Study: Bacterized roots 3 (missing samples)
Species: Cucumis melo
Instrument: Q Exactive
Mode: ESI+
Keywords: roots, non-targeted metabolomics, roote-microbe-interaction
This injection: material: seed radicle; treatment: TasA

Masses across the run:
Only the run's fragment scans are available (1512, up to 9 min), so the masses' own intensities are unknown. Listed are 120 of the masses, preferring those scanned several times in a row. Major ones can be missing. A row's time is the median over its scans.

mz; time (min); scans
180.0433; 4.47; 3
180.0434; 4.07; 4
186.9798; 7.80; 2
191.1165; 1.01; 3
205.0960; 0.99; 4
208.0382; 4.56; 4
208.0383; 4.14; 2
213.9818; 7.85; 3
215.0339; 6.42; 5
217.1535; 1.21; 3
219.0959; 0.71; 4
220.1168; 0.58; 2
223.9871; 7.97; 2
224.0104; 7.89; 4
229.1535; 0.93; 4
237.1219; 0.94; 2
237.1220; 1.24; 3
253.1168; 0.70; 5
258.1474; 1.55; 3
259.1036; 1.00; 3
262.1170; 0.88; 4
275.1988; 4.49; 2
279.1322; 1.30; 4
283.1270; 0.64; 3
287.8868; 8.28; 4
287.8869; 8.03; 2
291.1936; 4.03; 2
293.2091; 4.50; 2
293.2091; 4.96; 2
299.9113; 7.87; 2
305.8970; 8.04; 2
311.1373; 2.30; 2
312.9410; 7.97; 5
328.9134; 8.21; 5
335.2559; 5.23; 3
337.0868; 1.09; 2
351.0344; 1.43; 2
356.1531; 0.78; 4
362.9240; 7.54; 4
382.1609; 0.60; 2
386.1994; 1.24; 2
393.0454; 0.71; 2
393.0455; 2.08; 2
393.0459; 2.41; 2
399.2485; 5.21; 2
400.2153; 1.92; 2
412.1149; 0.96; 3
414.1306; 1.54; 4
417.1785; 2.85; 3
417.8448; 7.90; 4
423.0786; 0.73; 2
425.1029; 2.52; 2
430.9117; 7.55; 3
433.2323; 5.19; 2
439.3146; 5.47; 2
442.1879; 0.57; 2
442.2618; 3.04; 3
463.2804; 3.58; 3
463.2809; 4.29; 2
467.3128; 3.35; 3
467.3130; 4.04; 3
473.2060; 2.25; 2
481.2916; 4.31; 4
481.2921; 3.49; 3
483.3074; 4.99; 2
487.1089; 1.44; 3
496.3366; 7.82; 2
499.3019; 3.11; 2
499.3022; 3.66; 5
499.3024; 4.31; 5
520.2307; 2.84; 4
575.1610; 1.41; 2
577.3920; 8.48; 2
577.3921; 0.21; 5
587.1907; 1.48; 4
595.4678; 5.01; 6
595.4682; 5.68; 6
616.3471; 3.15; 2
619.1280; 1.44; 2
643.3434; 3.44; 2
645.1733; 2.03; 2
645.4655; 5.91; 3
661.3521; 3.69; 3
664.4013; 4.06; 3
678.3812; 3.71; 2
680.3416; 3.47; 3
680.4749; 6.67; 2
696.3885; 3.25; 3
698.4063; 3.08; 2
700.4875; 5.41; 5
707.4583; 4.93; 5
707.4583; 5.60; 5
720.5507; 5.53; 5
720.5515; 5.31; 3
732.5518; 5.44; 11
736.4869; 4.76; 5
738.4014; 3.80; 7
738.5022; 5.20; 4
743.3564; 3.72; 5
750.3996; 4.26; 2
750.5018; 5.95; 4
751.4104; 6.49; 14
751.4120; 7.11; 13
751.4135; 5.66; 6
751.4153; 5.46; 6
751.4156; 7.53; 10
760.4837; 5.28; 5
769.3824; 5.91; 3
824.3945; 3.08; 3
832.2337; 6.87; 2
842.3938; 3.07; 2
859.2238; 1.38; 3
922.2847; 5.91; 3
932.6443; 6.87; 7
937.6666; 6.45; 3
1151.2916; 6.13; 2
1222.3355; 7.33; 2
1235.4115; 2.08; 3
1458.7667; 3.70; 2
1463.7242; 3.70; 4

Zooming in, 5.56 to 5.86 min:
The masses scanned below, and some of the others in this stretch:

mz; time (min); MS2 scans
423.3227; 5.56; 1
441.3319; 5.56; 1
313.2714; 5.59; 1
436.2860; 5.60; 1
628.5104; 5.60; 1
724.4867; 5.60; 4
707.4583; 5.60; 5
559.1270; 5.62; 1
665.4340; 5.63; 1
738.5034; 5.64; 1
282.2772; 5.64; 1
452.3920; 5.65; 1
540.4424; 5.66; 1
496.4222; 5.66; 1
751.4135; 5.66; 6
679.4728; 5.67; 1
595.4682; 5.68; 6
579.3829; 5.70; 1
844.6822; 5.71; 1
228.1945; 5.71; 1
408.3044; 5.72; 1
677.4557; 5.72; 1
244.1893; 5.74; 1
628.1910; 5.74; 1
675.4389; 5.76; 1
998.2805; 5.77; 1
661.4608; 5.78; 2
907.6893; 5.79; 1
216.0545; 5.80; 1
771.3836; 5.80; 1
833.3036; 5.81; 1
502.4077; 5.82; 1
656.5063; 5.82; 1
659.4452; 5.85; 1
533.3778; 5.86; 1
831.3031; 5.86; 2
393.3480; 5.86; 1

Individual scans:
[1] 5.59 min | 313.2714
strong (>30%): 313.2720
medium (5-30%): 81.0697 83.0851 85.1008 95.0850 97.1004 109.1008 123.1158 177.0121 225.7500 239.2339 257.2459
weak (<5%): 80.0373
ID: Probably MG 16:0, C19H38O4, as [M+H-H2O]+. Estimated probability 0.71.
Peak formulas, by exact mass: 81.0697: C6H9+; 83.0851: C6H11+; 85.1008: C6H13+; 95.0850: C7H11+; 97.1004: C7H13+; 109.1008: C8H13+; 123.1158: C9H15+; 257.2459: C16H33O2+; 313.2720: C19H37O3+ (precursor)

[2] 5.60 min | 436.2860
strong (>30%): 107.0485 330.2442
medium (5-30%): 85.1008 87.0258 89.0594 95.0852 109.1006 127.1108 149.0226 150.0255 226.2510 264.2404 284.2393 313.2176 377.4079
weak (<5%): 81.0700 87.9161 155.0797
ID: Formula candidates: C25H42NO3S+ 0.57. Top candidate: [M+H]+ of C25H41NO3S. Assuming C25H42NO3S+: assigned ions: 330.2442 C18H36NO2S+, 313.2176 C18H33O2S+, 284.2393 C17H34NS+, 226.2510 C15H32N+, 149.0226 C8H5O3+, 127.1108 C8H15O+, 109.1006 C8H13+, 107.0485 C7H7O+, 95.0852 C7H11+, 87.0258 C4H7S+, 85.1008 C6H13+, 81.0700 C6H9+.

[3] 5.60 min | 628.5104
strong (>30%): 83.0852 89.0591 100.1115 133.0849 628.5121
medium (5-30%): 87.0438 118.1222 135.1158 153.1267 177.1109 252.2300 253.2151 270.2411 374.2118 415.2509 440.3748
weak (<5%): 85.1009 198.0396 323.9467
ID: Ion formula probably C36H70NO7+. Estimated probability 0.56.
Peak formulas, by exact mass: 83.0852: C6H11+; 85.1009: C6H13+; 87.0438: C4H7O2+; 100.1115: C6H14N+; 118.1222: C6H16NO+; 135.1158: C10H15+; 153.1267: C10H17O+; 252.2300: C16H30NO+; 253.2151: C16H29O2+; 270.2411: C16H32NO2+; 628.5121: C36H70NO7+ (precursor)

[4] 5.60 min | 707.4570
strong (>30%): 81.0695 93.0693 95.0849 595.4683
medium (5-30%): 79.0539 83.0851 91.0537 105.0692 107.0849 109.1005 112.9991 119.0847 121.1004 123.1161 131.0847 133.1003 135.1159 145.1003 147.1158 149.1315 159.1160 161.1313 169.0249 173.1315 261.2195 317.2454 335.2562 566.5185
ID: Ion formula probably C38H69NaO8P+. Another ion of the same compound would help confirm this. Estimated probability 0.72.
Peak formulas, by exact mass: 79.0539: C6H7+; 81.0695: C6H9+; 83.0851: C6H11+; 91.0537: C7H7+; 93.0693: C7H9+; 95.0849: C7H11+; 105.0692: C8H9+; 107.0849: C8H11+; 109.1005: C8H13+; 119.0847: C9H11+; 121.1004: C9H13+; 123.1161: C9H15+; 131.0847: C10H11+; 133.1003: C10H13+; 135.1159: C10H15+; 145.1003: C11H13+; 147.1158: C11H15+; 149.1315: C11H17+; 159.1160: C12H15+; 161.1313: C12H17+; 173.1315: C13H17+; 261.2195: C18H29O+; 317.2454: C21H33O2+; 335.2562: C21H35O3+

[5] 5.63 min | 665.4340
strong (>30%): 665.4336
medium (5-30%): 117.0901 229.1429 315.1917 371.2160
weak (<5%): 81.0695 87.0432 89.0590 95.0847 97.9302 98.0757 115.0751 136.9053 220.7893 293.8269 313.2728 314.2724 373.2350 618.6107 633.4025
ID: Ion formula probably C39H62NaO7+. Another ion of the same compound would help confirm this. Estimated probability 0.54.
Peak formulas, by exact mass: 81.0695: C6H9+; 87.0432: C4H7O2+; 95.0847: C7H11+; 115.0751: C6H11O2+; 117.0901: C6H13O2+; 229.1429: C12H21O4+; 313.2728: C19H37O3+; 315.1917: C18H28NaO3+; 371.2160: C21H32NaO4+; 373.2350: C23H33O4+; 665.4336: C39H62NaO7+ (precursor)

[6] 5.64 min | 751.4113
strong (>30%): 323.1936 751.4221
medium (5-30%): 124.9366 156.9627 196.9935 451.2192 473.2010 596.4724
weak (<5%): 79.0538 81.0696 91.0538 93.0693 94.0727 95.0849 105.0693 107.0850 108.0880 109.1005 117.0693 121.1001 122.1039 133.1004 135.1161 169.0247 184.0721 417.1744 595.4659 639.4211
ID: Small ions: 121.1001 C9H13+, 109.1005 C8H13+, 95.0849 C7H11+, 93.0693 C7H9+, 81.0696 C6H9+, 79.0538 C6H7+.

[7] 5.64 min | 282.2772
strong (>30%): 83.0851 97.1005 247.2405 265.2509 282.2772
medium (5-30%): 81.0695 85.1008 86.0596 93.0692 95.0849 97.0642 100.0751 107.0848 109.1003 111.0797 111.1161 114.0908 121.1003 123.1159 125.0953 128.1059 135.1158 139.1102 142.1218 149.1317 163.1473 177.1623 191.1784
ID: Tentatively the lipid FA 18:1 amide (C18H35NO, [M+H]+). Estimated probability 0.52.
Peak formulas, by exact mass: 81.0695: C6H9+; 83.0851: C6H11+; 85.1008: C6H13+; 86.0596: C4H8NO+; 93.0692: C7H9+; 95.0849: C7H11+; 97.0642: C6H9O+; 97.1005: C7H13+; 100.0751: C5H10NO+; 107.0848: C8H11+; 109.1003: C8H13+; 111.0797: C7H11O+; 111.1161: C8H15+; 114.0908: C6H12NO+; 121.1003: C9H13+; 123.1159: C9H15+; 125.0953: C8H13O+; 128.1059: C7H14NO+; 135.1158: C10H15+; 139.1102: C9H15O+; 142.1218: C8H16NO+; 149.1317: C11H17+; 247.2405: C18H31+; 265.2509: C18H33O+; 282.2772: C18H36NO+ (precursor)

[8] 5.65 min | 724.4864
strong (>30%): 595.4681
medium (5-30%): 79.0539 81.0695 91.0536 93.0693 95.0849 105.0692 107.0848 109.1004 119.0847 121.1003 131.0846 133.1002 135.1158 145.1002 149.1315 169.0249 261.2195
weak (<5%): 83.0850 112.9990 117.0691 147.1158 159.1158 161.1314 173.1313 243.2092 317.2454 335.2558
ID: Ion formula probably C40H71NO8P+. Estimated probability 0.86.
Peak formulas, by exact mass: 79.0539: C6H7+; 81.0695: C6H9+; 91.0536: C7H7+; 93.0693: C7H9+; 95.0849: C7H11+; 105.0692: C8H9+; 107.0848: C8H11+; 109.1004: C8H13+; 119.0847: C9H11+; 121.1003: C9H13+; 131.0846: C10H11+; 133.1002: C10H13+; 135.1158: C10H15+; 145.1002: C11H13+; 147.1158: C11H15+; 149.1315: C11H17+; 161.1314: C12H17+; 169.0249: C4H10O5P+; 261.2195: C18H29O+; 317.2454: C21H33O2+; 335.2558: C21H35O3+

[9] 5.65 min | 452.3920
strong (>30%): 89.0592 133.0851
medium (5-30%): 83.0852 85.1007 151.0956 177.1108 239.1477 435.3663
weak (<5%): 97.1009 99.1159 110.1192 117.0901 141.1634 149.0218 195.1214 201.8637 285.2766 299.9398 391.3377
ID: Tentatively CCCCCCCCCCCCCCOCCOCCOCCOCCOCCO or a related isomer (C24H50O6, [M+NH4]+). Estimated probability 0.54. Likely class: Organooxygen compounds.
Peak formulas, by exact mass: 83.0852: C6H11+; 85.1007: C6H13+; 97.1009: C7H13+; 151.0956: C6H15O4+; 195.1214: C8H19O5+; 239.1477: C10H23O6+; 435.3663: C24H51O6+

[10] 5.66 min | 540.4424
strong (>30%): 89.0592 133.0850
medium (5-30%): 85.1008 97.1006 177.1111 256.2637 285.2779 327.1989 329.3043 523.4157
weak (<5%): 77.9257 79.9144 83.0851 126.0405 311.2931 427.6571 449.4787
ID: Tentatively CCCCCCCCCCCCCCOCCOCCOCCOCCOCCOCCOCCO or a related isomer (C28H58O8, [M+NH4]+). Estimated probability 0.51. Likely class: Organooxygen compounds.
Peak formulas, by exact mass: 83.0851: C6H11+; 85.1008: C6H13+; 97.1006: C7H13+; 285.2779: C18H37O2+; 327.1989: C14H31O8+; 523.4157: C28H59O8+

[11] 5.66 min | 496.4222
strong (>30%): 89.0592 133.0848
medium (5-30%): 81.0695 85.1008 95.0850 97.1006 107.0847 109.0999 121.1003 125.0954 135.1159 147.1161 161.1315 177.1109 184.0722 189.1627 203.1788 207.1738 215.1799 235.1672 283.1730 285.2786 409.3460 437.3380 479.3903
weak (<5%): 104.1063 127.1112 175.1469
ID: Small ions: 161.1315 C12H17+, 147.1161 C11H15+, 135.1159 C10H15+, 133.0848 C6H13O3+, 125.0954 C8H13O+, 121.1003 C9H13+, 107.0847 C8H11+, 97.1006 C7H13+, 95.0850 C7H11+, 89.0592 C4H9O2+, 85.1008 C6H13+, 81.0695 C6H9+. Commonly read as 133.0848 (polyethylene glycol unit), 89.0592 (polyethylene glycol unit), though other structures fit.

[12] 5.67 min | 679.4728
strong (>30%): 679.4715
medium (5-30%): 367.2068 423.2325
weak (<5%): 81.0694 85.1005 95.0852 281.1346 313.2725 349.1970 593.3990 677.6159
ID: Formula candidates: C37H68NaO9+ 0.17.

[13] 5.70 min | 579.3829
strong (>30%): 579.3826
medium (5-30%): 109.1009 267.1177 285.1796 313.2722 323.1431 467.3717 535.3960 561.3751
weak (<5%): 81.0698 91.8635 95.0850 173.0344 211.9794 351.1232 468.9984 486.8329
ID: Ion formula probably C31H56NaO8+.

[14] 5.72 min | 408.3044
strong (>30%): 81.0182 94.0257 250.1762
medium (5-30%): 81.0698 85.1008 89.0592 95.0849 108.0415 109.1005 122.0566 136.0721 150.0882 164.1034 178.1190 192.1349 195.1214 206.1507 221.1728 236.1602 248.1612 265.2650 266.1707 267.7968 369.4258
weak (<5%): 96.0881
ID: Small ions: 109.1005 C8H13+, 95.0849 C7H11+, 89.0592 C4H9O2+, 85.1008 C6H13+, 81.0698 C6H9+.

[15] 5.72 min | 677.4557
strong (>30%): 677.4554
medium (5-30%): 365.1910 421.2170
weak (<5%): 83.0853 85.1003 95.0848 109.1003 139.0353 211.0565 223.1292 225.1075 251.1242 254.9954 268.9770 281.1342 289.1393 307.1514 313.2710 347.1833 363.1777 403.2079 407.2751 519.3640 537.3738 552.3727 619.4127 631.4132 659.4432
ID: Formula candidates: C37H66NaO9+ 0.41. Precursor loses C2H6O to 631.4132. Small ions: 95.0848 C7H11+.

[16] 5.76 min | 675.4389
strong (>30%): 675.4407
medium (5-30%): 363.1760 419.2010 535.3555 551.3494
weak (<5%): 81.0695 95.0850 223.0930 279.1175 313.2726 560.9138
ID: Small ions: 95.0850 C7H11+, 81.0695 C6H9+.

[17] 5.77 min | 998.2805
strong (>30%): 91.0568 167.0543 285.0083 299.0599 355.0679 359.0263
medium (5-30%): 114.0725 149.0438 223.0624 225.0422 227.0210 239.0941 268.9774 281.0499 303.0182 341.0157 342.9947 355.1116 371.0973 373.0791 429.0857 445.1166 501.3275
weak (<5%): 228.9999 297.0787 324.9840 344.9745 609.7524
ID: Reads as siloxane background ion. Estimated probability 0.95.

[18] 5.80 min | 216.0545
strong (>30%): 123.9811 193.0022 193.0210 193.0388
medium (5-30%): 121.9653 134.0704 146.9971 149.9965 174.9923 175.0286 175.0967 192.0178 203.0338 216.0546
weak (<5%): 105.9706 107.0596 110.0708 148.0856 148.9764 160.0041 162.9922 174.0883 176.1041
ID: Probably not a sample metabolite as such: iron adduct ion, FeC7H16N2O2+. Estimated probability 0.87.

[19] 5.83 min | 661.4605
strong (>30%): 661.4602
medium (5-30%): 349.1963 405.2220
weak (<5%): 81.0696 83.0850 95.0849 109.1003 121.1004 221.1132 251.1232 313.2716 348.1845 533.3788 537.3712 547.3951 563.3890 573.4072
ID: Likely formula C37H66O8 ([M+Na]+, ion C37H66NaO8+). Estimated probability 0.95. Likely class: Fatty Acyls.
Peak formulas, by exact mass: 251.1232: C12H20NaO4+; 313.2716: C19H37O3+; 349.1963: C18H30NaO5+; 405.2220: C21H34NaO6+; 573.4072: C33H58NaO6+; 661.4602: C37H66NaO8+ (precursor)
Candidates for C37H66O8 [M+Na]+, with the chance of each: CCCCCCCCCCCCCCCC(=O)OCC(O)COC(=O)CC=CCC1C(O)CC(O)C1C=CC(O)CCCCC: 0.17; CCCCCC(O)C=CC1C(O)CC(O)C1CC=CCC(=O)OCC(O)COC(=O)CCCCCCCCCCCCC(C)C: 0.15; something else: 0.68

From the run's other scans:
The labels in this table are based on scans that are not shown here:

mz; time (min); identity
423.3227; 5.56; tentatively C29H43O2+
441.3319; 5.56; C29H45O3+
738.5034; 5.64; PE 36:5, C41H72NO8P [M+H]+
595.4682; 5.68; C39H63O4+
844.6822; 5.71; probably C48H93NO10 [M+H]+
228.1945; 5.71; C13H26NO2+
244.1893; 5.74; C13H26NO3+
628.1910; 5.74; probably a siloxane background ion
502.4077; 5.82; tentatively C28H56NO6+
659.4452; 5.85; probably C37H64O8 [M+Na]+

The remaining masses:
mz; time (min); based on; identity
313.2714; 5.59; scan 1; likely MG 16:0, C19H38O4 [M+H-H2O]+
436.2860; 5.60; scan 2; unlabelled
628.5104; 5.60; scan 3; tentatively C36H70NO7+
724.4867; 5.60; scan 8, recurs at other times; tentatively C40H71NO8P+ (perhaps background, or a peak's tail)
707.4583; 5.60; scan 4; tentatively C38H69NaO8P+
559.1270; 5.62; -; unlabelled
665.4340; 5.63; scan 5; tentatively C39H62NaO7+
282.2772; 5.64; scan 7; tentatively FA 18:1 amide, C18H35NO [M+H]+, usually a lab contaminant
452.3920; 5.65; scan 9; tentatively CCCCCCCCCCCCCCOCCOCCOCCOCCOCCO or an isomer, C24H50O6 [M+NH4]+, usually a lab contaminant
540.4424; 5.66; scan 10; tentatively CCCCCCCCCCCCCCOCCOCCOCCOCCOCCOCCOCCO or an isomer, C28H58O8 [M+NH4]+, usually a lab contaminant
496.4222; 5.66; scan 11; unlabelled
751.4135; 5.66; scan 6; unlabelled
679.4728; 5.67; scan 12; unlabelled
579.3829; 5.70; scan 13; tentatively C31H56NaO8+
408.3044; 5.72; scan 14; unlabelled
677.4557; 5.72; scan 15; unlabelled
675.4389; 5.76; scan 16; unlabelled
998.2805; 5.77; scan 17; probably a siloxane background ion
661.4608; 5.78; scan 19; probably C37H66O8 [M+Na]+
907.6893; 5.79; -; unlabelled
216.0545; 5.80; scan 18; probably an iron adduct ion
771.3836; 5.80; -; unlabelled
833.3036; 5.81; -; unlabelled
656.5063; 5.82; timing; probably [M+NH4]+ of the molecule that gives 661.4608 (C37H66O8)
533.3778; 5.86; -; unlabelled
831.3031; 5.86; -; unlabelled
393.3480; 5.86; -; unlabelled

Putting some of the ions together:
- At 5.78 min, 2 masses probably come from one molecule, C37H66O8: 661.4608 [M+Na]+ and 656.5063 [M+NH4]+.